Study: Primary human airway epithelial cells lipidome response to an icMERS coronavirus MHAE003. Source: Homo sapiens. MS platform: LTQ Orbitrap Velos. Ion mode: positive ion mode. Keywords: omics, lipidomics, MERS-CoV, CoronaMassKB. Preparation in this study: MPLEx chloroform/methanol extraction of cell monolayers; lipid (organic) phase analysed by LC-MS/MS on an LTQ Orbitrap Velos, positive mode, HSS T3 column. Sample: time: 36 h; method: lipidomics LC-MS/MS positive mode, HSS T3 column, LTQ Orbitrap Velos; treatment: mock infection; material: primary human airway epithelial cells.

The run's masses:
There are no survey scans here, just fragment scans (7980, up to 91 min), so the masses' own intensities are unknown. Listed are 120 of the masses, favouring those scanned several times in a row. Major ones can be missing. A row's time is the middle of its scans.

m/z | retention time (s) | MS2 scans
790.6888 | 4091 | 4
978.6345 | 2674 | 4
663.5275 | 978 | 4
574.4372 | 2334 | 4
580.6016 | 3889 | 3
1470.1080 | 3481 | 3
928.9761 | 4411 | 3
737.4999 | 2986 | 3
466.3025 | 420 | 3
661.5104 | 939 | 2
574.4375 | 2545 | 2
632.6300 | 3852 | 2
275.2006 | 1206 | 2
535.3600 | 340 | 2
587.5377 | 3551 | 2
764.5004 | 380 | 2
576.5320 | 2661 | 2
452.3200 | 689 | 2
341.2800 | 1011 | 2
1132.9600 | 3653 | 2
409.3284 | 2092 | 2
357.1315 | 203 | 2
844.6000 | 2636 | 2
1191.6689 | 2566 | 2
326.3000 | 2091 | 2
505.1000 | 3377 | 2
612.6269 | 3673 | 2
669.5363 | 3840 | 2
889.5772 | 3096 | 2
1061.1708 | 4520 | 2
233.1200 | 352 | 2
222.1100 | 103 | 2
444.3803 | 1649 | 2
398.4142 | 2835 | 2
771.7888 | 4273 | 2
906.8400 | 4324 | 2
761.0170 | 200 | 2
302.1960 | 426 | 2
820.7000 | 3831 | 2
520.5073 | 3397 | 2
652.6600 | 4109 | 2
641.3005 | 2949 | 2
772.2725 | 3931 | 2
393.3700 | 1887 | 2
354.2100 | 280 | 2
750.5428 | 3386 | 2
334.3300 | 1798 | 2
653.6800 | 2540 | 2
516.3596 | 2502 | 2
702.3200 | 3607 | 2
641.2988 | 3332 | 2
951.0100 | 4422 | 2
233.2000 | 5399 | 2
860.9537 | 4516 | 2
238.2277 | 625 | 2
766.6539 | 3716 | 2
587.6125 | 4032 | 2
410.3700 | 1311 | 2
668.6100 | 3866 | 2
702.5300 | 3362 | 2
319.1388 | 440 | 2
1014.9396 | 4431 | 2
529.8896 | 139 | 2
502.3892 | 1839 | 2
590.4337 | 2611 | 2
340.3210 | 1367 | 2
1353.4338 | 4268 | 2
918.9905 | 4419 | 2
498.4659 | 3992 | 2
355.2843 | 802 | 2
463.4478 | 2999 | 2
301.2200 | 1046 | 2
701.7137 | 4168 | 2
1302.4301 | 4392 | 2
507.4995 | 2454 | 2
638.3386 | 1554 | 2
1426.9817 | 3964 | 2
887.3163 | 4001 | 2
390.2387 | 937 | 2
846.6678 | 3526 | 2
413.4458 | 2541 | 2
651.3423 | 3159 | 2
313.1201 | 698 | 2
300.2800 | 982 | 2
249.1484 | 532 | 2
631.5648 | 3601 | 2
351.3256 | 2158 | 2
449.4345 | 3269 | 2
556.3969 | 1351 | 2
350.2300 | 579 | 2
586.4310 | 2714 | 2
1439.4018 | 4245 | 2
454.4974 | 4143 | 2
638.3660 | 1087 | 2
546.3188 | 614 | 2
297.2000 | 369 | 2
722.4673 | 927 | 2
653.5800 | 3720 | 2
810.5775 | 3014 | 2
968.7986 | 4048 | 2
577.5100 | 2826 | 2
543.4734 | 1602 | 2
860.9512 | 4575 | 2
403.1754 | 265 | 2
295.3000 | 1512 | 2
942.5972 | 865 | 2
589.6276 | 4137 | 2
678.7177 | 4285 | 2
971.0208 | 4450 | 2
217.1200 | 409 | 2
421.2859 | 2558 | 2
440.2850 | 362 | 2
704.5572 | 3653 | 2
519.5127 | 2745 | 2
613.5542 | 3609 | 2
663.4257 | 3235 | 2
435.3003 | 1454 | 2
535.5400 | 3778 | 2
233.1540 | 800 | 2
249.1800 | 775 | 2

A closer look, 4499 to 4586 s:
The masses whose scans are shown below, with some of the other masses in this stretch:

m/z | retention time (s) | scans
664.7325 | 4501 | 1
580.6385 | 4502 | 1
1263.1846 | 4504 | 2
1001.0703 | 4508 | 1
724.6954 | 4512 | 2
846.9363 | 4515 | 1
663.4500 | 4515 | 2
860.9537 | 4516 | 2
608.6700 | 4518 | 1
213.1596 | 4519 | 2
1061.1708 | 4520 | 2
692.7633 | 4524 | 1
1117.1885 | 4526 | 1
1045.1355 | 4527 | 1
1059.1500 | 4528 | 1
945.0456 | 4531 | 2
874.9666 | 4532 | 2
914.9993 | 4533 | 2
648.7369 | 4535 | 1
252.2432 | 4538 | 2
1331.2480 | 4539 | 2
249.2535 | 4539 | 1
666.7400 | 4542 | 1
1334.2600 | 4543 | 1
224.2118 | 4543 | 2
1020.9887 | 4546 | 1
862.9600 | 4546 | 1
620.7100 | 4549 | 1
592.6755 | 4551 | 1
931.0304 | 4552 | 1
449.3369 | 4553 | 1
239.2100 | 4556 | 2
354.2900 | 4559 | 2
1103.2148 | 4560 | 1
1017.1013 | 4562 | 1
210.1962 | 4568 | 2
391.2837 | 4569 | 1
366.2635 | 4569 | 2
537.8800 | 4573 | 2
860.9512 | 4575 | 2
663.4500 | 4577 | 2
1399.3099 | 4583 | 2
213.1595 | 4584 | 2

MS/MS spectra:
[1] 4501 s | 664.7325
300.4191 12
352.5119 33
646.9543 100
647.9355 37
Reads as inorganic or metal-containing ion. A better scan would help confirm this.

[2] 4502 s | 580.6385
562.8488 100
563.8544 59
Tentative composition C39H82NO+. A better scan would help confirm this.

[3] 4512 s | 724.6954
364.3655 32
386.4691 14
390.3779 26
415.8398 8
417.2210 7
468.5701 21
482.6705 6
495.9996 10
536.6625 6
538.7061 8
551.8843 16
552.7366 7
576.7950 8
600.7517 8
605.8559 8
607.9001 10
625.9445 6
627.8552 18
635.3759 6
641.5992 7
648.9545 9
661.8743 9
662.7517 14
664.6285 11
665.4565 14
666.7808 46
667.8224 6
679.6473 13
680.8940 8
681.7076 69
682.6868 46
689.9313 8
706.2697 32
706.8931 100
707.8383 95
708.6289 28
Neutral losses: C2H2O to 682.6868. Tentative composition C49H90NO2+. A better scan would help confirm this.

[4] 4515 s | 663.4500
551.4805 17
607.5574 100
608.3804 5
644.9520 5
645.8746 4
Composition C42H64O4P+; not identified further. A better scan would help confirm this.

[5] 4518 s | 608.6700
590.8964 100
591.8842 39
Tentative composition C41H86NO+. A better scan would help confirm this.

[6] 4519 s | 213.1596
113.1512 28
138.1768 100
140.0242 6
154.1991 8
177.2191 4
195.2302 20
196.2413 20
Composition C11H21N2O2+; not identified further. A better scan would help confirm this. Much of the strong signal is not assigned to this ion.

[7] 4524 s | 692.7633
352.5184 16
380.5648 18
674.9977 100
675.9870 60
Reads as inorganic or metal-containing ion. A better scan would help confirm this.

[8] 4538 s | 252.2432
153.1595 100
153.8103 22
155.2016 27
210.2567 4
Composition C15H30N3+; not identified further. A better scan would help confirm this. Much of the strong signal is not assigned to this ion.

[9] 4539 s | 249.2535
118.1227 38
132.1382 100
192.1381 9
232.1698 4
By mass alone: 132.1382 C7H18NO+, 118.1227 C6H16NO+. No confident formula. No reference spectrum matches.

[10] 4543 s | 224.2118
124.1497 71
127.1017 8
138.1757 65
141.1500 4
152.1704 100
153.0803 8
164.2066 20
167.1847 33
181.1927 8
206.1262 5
Composition C13H26N3+; not identified further. A better scan would help confirm this. Much of the strong signal is not assigned to this ion.

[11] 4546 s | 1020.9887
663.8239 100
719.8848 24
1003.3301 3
Tentative composition C65H130NO6+.

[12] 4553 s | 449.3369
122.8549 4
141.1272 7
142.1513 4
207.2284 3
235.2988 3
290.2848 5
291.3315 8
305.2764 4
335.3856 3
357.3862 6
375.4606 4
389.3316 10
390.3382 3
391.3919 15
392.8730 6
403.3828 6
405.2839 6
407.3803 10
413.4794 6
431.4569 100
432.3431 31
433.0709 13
Tentative composition C26H45N2O4+. A better scan would help confirm this. Much of the strong signal is not assigned to this ion.

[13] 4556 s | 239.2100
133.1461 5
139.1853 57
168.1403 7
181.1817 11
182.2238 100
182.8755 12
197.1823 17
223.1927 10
Composition C14H27N2O+; not identified further. A better scan would help confirm this. Much of the strong signal is not assigned to this ion.

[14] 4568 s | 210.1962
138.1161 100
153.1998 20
Composition C12H24N3+; not identified further. A better scan would help confirm this.

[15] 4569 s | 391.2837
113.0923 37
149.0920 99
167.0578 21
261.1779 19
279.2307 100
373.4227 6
Tentative composition C24H39O4+. Much of the strong signal is not assigned to this ion.

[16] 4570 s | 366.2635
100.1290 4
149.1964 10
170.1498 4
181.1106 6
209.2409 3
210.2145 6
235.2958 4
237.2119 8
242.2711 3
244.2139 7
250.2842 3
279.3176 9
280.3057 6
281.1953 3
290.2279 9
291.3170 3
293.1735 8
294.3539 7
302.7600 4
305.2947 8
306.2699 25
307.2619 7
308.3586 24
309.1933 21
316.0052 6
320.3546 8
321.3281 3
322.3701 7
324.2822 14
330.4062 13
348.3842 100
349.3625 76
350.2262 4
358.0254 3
Tentative composition C21H36NO4+. A better scan would help confirm this. Much of the strong signal is not assigned to this ion.

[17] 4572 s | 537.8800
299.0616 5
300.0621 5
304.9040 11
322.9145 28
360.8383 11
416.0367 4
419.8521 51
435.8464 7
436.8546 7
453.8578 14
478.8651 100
Reads as inorganic or metal-containing ion.

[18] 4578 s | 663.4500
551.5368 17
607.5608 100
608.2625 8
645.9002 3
Composition C42H64O4P+; not identified further. A better scan would help confirm this. Much of the strong signal is not assigned to this ion.

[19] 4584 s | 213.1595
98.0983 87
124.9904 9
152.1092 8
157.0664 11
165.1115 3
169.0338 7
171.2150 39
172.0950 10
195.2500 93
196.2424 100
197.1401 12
Composition C11H21N2O2+; not identified further. A better scan would help confirm this. Much of the strong signal is not assigned to this ion.

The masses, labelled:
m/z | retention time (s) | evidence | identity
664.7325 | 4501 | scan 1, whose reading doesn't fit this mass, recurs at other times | unassigned (perhaps background, or a peak's tail)
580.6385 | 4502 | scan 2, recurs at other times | tentatively C39H82NO+ (perhaps background, or a peak's tail)
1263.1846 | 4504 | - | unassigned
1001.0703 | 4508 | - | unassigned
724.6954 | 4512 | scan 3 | tentatively C49H90NO2+
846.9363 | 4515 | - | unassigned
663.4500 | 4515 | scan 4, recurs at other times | probably C42H64O4P+ (perhaps background, or a peak's tail)
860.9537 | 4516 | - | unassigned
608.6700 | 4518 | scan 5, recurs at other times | tentatively C41H86NO+ (perhaps background, or a peak's tail)
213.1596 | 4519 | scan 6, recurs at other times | probably C11H21N2O2+ (the spectrum may be mixed) (perhaps background, or a peak's tail)
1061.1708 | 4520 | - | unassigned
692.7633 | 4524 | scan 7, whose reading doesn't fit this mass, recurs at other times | unassigned (perhaps background, or a peak's tail)
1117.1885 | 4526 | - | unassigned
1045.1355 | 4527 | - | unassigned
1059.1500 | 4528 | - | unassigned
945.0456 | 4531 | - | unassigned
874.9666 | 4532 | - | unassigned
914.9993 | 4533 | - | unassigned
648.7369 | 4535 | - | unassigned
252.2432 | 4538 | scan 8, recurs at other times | probably C15H30N3+ (the spectrum may be mixed) (perhaps background, or a peak's tail)
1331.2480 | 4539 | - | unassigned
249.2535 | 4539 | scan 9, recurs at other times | unassigned (perhaps background, or a peak's tail)
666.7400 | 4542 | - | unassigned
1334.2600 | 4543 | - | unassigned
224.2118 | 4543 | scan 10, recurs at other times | probably C13H26N3+ (the spectrum may be mixed) (perhaps background, or a peak's tail)
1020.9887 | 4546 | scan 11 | tentatively C65H130NO6+
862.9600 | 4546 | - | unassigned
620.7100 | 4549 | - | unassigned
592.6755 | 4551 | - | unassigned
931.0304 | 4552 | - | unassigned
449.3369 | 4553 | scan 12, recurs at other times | tentatively C26H45N2O4+ (the spectrum may be mixed) (perhaps background, or a peak's tail)
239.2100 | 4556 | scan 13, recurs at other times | probably C14H27N2O+ (the spectrum may be mixed) (perhaps background, or a peak's tail)
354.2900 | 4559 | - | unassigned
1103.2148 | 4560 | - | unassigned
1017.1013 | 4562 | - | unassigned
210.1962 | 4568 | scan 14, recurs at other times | probably C12H24N3+ (perhaps background, or a peak's tail)
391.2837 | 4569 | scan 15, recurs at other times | tentatively C24H39O4+ (the spectrum may be mixed) (perhaps background, or a peak's tail)
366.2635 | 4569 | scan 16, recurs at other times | tentatively C21H36NO4+ (the spectrum may be mixed) (perhaps background, or a peak's tail)
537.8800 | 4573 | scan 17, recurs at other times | probably an inorganic or metal-containing ion (perhaps background, or a peak's tail)
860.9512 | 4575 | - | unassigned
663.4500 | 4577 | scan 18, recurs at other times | probably C42H64O4P+ (the spectrum may be mixed) (perhaps background, or a peak's tail)
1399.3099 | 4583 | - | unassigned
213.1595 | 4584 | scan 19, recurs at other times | probably C11H21N2O2+ (the spectrum may be mixed) (perhaps background, or a peak's tail)